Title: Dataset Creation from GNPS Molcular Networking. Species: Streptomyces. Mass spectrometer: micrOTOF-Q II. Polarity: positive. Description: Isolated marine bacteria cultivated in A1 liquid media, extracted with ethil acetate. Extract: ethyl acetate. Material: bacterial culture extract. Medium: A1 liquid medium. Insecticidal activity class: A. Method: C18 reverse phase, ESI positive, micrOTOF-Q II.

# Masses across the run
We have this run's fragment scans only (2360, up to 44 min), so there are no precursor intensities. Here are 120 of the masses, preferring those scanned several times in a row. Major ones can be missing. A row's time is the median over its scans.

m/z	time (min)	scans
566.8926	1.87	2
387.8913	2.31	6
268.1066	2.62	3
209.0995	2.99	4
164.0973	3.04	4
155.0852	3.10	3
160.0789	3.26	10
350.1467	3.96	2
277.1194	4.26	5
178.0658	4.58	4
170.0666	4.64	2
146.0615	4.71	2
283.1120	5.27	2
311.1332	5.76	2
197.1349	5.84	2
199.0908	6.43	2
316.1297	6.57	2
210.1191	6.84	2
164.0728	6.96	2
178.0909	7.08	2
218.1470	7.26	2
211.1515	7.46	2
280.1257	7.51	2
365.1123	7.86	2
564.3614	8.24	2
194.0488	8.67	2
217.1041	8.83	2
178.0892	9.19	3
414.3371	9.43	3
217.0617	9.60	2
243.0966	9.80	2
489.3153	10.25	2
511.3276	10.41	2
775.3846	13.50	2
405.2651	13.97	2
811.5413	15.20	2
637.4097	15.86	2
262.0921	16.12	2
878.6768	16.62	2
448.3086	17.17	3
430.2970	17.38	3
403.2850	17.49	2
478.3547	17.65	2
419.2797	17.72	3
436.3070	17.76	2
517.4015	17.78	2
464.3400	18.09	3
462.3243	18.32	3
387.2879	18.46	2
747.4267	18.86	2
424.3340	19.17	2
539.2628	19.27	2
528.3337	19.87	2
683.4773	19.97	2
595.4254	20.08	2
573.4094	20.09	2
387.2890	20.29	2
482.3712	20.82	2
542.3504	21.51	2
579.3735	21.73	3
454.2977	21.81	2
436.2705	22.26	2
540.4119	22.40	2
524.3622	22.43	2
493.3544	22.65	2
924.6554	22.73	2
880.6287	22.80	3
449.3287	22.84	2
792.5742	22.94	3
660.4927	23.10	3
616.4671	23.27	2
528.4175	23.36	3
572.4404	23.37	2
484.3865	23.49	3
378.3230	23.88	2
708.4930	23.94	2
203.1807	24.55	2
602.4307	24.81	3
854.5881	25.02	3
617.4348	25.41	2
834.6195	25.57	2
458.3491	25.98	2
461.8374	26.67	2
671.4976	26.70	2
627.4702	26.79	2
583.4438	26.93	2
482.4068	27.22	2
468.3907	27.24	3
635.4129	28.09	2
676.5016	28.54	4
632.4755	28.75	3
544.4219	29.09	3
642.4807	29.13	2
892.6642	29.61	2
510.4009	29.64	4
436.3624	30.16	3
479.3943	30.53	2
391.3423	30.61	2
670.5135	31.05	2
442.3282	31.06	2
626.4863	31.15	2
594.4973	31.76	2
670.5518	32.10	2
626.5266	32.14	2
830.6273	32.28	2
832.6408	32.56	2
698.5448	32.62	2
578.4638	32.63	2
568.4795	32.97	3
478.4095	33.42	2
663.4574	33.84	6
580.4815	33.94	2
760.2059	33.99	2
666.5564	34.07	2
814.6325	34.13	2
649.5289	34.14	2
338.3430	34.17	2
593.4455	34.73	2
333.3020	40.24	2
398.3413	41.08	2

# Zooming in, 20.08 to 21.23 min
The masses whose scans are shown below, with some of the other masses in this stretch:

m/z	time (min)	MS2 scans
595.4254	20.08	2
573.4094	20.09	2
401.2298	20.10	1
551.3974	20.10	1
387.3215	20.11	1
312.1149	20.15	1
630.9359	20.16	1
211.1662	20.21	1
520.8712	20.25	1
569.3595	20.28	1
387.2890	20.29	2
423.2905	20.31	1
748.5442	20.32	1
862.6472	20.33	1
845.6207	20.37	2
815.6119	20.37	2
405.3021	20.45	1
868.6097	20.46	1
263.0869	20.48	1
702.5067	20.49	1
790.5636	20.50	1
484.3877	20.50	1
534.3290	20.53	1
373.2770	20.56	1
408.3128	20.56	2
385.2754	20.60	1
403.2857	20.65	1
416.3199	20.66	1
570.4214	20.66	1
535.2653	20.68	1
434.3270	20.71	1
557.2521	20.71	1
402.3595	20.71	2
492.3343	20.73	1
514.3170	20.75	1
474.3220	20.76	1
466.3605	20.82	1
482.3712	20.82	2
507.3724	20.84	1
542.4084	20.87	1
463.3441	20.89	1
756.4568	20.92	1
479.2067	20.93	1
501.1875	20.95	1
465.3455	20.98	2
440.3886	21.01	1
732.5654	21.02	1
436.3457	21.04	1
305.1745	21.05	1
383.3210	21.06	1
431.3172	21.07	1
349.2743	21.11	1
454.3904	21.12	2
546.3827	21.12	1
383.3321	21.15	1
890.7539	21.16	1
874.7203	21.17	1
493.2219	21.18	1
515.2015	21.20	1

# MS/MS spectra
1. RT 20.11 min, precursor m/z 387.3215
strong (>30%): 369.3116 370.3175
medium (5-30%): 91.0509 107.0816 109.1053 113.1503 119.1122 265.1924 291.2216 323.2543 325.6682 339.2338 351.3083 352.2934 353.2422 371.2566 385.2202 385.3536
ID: Candidate ion formulas, none certain: C21H43N2O4+ 0.73. Top candidate: [M+H]+ of C21H42N2O4. If C21H43N2O4+: fragment formulas: 369.3116 C21H41N2O3+, 323.2543 C20H35O3+, 107.0816 C3H11N2O2+, 91.0509 C2H7N2O2+.

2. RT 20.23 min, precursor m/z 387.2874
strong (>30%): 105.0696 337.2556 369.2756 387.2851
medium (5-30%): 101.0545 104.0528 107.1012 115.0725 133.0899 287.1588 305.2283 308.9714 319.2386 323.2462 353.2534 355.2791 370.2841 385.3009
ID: Best ion formula, uncertain: C25H39O3+. This scan alone may not settle the call.

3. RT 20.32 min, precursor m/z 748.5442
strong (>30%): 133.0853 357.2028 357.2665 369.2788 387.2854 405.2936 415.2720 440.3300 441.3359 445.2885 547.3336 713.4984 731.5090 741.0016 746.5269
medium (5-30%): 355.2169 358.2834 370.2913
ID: Neutral losses: NH3 to 731.5090, H2O + NH3 to 713.4984.

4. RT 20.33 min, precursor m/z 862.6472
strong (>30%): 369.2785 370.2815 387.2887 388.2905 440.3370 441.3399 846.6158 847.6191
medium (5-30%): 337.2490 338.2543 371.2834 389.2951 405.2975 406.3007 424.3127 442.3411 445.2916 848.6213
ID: Ion formula C50H88NO10+; adduct and structure open. Another ion of the same compound would help confirm this.
Peak assignments: 440.3370 C25H46NO5+; 405.2975 C25H41O4+; 387.2887 C25H39O3+; 369.2785 C25H37O2+; 338.2543 C16H36NO6+; 337.2490 C24H33O+

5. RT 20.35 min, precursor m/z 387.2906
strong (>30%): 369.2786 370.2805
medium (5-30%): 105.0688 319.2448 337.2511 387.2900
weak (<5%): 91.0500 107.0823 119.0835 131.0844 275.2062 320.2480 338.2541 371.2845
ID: Ion formula C25H39O3+; adduct and structure open. Class: Steroids and steroid derivatives. May be an in-source fragment.
Peak assignments: 387.2900 C25H39O3+ precursor; 369.2786 C25H37O2+; 337.2511 C24H33O+; 119.0835 C9H11+; 105.0688 C8H9+

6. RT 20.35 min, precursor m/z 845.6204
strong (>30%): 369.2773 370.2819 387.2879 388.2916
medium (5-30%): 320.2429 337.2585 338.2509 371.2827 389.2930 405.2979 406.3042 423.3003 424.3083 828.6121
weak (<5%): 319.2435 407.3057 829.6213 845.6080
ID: Ion formula C50H85O10+; adduct and structure open. Class: Steroids and steroid derivatives.
Peak assignments: 845.6080 C50H85O10+ precursor; 423.3003 C32H39+; 405.2979 C25H41O4+; 387.2879 C25H39O3+; 369.2773 C25H37O2+; 337.2585 C17H37O6+

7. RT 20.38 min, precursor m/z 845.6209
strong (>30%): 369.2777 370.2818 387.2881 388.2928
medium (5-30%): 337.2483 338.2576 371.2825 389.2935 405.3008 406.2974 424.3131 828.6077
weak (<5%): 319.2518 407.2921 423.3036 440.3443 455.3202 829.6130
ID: Ion formula C50H85O10+; adduct and structure open. Class: Steroids and steroid derivatives.
Peak assignments: 423.3036 C32H39+; 405.3008 C25H41O4+; 387.2881 C25H39O3+; 369.2777 C25H37O2+; 337.2483 C24H33O+
Ranked candidates for C25H42O5 [2M+H]+: Cholic Acid, Methyl Ester, COC(=O)CCC(C)C1CCC2C3C(O)CC4CC(O)CCC4(C)C3CC(O)C12C: 0.20; COC(=O)CCC(C)C1CCC2C3C(O)CC4(O)CC(O)CCC4(C)C3CCC12C: 0.04; something else: 0.76

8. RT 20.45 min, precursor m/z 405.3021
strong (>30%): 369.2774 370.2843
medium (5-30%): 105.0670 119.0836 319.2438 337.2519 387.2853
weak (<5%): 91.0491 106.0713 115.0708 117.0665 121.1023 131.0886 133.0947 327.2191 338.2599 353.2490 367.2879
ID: Ion formula C25H41O4+; adduct and structure open. Class: Steroids and steroid derivatives.
Peak assignments: 387.2853 C25H39O3+; 369.2774 C25H37O2+; 337.2519 C24H33O+; 319.2438 C24H31+; 121.1023 C9H13+; 119.0836 C9H11+

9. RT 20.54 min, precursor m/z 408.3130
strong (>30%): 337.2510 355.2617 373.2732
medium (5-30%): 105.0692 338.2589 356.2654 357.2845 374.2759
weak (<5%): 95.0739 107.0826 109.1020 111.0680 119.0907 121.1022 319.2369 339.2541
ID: Ion C24H42NO4+, likely [M+NH4]+ of C24H38O4; structure open. Class: Steroids and steroid derivatives.
Peak assignments: 373.2732 C24H37O3+; 355.2617 C24H35O2+; 337.2510 C24H33O+; 105.0692 C8H9+

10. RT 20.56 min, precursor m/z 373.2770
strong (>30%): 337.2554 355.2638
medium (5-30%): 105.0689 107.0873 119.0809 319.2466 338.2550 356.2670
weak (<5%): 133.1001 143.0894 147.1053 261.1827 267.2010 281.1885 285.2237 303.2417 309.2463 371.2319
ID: Ion formula C24H37O3+; adduct and structure open.
Peak assignments: 355.2638 C24H35O2+; 105.0689 C8H9+

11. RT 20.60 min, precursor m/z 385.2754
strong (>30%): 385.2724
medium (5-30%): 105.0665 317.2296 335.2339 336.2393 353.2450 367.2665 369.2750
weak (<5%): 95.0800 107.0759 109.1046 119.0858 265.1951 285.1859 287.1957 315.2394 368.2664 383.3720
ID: Best ion formula, uncertain: C25H37O3+.

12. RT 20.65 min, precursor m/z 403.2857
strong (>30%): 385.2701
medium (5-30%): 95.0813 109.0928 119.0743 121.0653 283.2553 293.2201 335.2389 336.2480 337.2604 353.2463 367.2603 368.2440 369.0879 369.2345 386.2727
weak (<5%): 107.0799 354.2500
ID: Best ion formula, uncertain: C25H39O4+.
Peak assignments: 385.2701 C25H37O3+; 367.2603 C25H35O2+; 353.2463 C24H33O2+; 335.2389 C24H31O+; 121.0653 C8H9O+

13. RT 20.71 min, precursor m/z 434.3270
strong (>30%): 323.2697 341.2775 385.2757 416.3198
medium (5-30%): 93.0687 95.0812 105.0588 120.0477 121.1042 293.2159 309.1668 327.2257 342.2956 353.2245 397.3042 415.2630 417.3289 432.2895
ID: Best ion formula, uncertain: C26H44NO4+.

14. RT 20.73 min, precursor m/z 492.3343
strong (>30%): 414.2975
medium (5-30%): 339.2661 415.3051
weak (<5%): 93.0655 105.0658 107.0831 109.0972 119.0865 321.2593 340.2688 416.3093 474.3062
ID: Ion C28H46NO6+, likely [M+H]+ of C28H45NO6; structure open. Class: Steroids and steroid derivatives.
Peak assignments: 415.3051 C23H43O6+; 414.2975 C26H40NO3+; 339.2661 C24H35O+; 321.2593 C17H37O5+
Ranked candidates for C28H45NO6 [M+H]+: CC(=O)OC1CCC2(C)C(CCC3C2CC(O)C2(C)C(C(C)CCC(=O)NCC(=O)O)CCC32)C1 (in silico): 0.09; CC(=O)OC1CCC2(C)C(C1)CC(O)C1C2CCC2(C)C(C(C)CCC(=O)NCC(=O)O)CCC12 (in silico): 0.03; something else: 0.88

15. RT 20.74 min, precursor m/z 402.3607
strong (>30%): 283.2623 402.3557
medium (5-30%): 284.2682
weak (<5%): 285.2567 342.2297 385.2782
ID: Candidate ion formulas, none certain: C23H48NO4+ 0.53.

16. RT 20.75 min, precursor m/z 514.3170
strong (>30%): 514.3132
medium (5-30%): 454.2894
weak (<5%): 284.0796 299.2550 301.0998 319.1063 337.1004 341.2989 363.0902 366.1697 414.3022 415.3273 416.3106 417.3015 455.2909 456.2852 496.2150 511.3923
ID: Appears at about the same time as scan 14, and together they fit one molecule, C28H45NO6, as [M+H]+ there and [M+Na]+ here. So this ion is probably C28H45NNaO6+.
Peak assignments: 514.3132 C28H45NNaO6+ precursor; 454.2894 C26H41NNaO4+; 417.3015 C26H41O4+; 414.3022 C26H40NO3+; 301.0998 C15H18NaO5+; 299.2550 C18H35O3+

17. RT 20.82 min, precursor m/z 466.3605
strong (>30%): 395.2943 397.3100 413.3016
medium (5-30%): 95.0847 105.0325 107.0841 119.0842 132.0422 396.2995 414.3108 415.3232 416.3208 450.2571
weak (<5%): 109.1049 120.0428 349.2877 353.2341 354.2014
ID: Best ion formula, uncertain: C27H48NO5+. This spectrum alone may not be enough to confirm it.
Peak assignments: 413.3016 C27H41O3+; 395.2943 C27H39O2+; 349.2877 C26H37+; 119.0842 C9H11+; 107.0841 C8H11+; 105.0325 C7H5O+; 95.0847 C7H11+

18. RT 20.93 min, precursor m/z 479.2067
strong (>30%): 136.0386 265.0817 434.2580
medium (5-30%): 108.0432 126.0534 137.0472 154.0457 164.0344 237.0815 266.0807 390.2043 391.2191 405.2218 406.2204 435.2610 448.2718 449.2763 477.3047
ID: Best ion formula, uncertain: C23H31N2O9+.
Peak assignments: 391.2191 C21H31N2O5+; 265.0817 C12H13N2O5+; 164.0344 C8H6NO3+; 136.0386 C7H6NO2+; 126.0534 C6H8NO2+; 108.0432 C6H6NO+
Ranked candidates for C23H30N2O9 [M+H]+: CCCC(=O)OC1C(C)OC(=O)C(NC(=O)c2cccc(NC=O)c2O)C(C)OC(=O)C1CC: 0.19; CC(C)CC(=O)OC1C(C)OC(=O)C(NC(=O)c2cccc(NC=O)c2O)C(C)OC(=O)C1C: 0.13; Antimycin A6a, CCC1C(=O)OC(C)C(NC(=O)c2cccc(NC=O)c2O)C(=O)OC(C)C1OC(=O)C(C)C: 0.11; CCCCC1C(=O)OC(C)C(NC(=O)c2cccc(NC=O)c2O)C(=O)OC(C)C1OC(C)=O: 0.06; something else: 0.51

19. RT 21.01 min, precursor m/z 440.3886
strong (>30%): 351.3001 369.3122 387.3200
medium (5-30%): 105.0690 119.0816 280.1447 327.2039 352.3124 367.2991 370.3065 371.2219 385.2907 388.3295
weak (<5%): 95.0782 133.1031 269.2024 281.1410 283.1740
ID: Candidate ion formulas, none certain: C25H50N3O3+ 0.22.

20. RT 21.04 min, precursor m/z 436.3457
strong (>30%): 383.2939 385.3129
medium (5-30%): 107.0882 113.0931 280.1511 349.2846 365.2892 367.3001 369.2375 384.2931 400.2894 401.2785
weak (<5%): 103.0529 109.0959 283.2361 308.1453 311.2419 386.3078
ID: Candidate ion formulas, none certain: C26H46NO4+ 0.51. Top candidate: [M+H]+ of C26H45NO4. If C26H46NO4+: fragment formulas: 386.3078 C25H40NO2+, 383.2939 C26H39O2+, 280.1511 C15H22NO4+.

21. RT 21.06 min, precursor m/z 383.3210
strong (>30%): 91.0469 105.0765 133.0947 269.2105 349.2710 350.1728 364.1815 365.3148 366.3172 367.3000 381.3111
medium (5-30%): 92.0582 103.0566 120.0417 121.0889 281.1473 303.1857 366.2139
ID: Fragments with one fitting formula: 133.0947 C5H13N2O2+.

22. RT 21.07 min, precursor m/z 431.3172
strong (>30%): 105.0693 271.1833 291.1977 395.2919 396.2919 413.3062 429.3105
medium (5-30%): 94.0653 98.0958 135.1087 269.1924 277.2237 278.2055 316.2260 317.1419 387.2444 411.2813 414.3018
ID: Neutral losses: 2 H2O to 395.2919. Fragments with one fitting formula: 98.0958 C6H12N+, 94.0653 C6H8N+.

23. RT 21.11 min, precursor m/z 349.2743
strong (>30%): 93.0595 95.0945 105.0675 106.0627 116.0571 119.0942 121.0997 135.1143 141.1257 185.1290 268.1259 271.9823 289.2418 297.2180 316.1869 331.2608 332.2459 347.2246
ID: Neutral losses: NH3 to 332.2459, H2O to 331.2608.

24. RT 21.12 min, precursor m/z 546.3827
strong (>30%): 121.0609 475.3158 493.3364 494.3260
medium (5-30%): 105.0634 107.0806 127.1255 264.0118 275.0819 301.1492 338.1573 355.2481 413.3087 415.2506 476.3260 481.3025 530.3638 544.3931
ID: Best ion formula, uncertain: C32H52NO6+.
Peak assignments: 494.3260 C31H44NO4+; 475.3158 C32H43O3+; 415.2506 C25H35O5+; 355.2481 C20H35O5+; 338.1573 C17H24NO6+

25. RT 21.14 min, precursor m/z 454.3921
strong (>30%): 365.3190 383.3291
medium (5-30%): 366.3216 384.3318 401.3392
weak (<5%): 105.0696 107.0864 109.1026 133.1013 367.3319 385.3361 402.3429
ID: Best ion formula, uncertain: C27H52NO4+. Class: Steroids and steroid derivatives.
Peak assignments: 401.3392 C27H45O2+; 383.3291 C27H43O+; 365.3190 C27H41+; 107.0864 C8H11+; 105.0696 C8H9+
Ranked candidates for C27H48O4 [M+NH4]+: Cholestane-3,7,12,25-tetrol, CC(CCCC(C)(C)O)C1CCC2C3C(O)CC4CC(O)CCC4(C)C3CC(O)C12C: 0.08; 5beta-Cholestane-3alpha,7alpha,12alpha,23-tetrol, CC(C)CC(O)CC(C)C1CCC2C3C(O)CC4CC(O)CCC4(C)C3CC(O)C12C: 0.05; 5beta-cholestane-3alpha,7alpha,12alpha,24-tetrol, CC(C)C(O)CCC(C)C1CCC2C3C(O)CC4CC(O)CCC4(C)C3CC(O)C12C: 0.04; 5beta-cholestane-3alpha,7alpha,12alpha,26-tetrol, CC(CO)CCCC(C)C1CCC2C3C(O)CC4CC(O)CCC4(C)C3CC(O)C12C: 0.03; something else: 0.80

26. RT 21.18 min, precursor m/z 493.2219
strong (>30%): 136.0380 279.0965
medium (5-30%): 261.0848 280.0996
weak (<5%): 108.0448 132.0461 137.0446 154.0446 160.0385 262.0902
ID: [M+H]+ of C24H32N2O9; a weak lead is Antimycin E, CCCCC1C(=O)OC(C)C(NC(=O)c2cccc(NC(C)=O)c2O)C(=O)OC(C)C1OC(C)=O or something close to it.
Peak assignments: 279.0965 C13H15N2O5+; 261.0848 C13H13N2O4+; 136.0380 C7H6NO2+; 108.0448 C6H6NO+

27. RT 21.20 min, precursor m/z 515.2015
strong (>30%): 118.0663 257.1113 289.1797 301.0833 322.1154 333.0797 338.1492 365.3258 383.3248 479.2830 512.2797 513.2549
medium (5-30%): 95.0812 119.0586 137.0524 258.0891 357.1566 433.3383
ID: Elutes with scan 26, and the two masses fit one molecule, C24H32N2O9, as [M+H]+ there and [M+Na]+ here. The ion is then C24H32N2NaO9+.
Peak assignments: 301.0833 C15H13N2O5+; 289.1797 C18H25O3+; 118.0663 C8H8N+

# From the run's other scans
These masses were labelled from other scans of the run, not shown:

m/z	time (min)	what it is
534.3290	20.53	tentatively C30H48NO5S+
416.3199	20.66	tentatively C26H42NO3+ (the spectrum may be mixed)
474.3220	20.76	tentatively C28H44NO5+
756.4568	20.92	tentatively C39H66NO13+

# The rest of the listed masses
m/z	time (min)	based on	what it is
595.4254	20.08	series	likely an ethoxylated polymer, in a series 44.026 Da apart in neutral mass
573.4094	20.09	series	likely an ethoxylated polymer, in a series 44.026 Da apart in neutral mass
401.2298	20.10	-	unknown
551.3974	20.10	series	likely an ethoxylated polymer, in a series 44.026 Da apart in neutral mass
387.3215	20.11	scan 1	unknown
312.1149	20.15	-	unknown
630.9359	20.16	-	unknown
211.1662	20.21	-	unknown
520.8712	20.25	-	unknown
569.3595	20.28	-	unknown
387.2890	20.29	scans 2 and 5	tentatively C25H39O3+
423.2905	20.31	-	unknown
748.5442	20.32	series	likely an ethoxylated polymer, in a series 44.026 Da apart in neutral mass
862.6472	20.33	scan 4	probably C50H88NO10+
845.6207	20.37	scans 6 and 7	C50H85O10+
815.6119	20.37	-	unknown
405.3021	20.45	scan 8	C25H41O4+
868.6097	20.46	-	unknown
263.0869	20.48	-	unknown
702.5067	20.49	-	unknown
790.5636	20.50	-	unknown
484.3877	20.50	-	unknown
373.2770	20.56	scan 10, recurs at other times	C24H37O3+ (perhaps background, or a peak's tail)
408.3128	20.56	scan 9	probably C24H38O4 [M+NH4]+
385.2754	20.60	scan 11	tentatively C25H37O3+
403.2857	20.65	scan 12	tentatively C25H39O4+
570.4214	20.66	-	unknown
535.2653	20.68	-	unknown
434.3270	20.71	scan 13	tentatively C26H44NO4+
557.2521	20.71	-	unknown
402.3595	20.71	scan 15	unknown
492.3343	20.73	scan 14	probably C28H45NO6 [M+H]+
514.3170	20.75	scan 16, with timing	probably [M+Na]+ of the molecule that gives 492.3343 (C28H45NO6)
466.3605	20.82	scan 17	tentatively C27H48NO5+
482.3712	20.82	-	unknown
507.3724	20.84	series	likely an ethoxylated polymer, in a series 44.026 Da apart in neutral mass
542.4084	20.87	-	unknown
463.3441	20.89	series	likely an ethoxylated polymer, in a series 44.026 Da apart in neutral mass
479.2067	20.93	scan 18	tentatively C23H31N2O9+
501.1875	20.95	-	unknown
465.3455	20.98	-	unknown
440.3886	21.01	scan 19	unknown
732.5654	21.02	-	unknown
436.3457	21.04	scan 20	unknown
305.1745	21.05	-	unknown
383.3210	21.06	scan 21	unknown
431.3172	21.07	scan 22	unknown
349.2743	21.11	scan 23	unknown
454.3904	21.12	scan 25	tentatively C27H52NO4+
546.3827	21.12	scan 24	tentatively C32H52NO6+
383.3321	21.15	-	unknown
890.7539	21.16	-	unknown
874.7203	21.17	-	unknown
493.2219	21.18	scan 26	tentatively Antimycin E or an isomer, C24H32N2O9 [M+H]+
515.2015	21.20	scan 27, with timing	probably [M+Na]+ of the molecule that gives 493.2219 (tentatively Antimycin E or an isomer)

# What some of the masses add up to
- At 20.73 min, 2 masses probably come from one molecule, C28H45NO6: 492.3343 [M+H]+ and 514.3170 [M+Na]+.
- At 21.18 min, 2 masses probably come from one molecule, tentatively Antimycin E or an isomer (C24H32N2O9): 493.2219 [M+H]+ and 515.2015 [M+Na]+.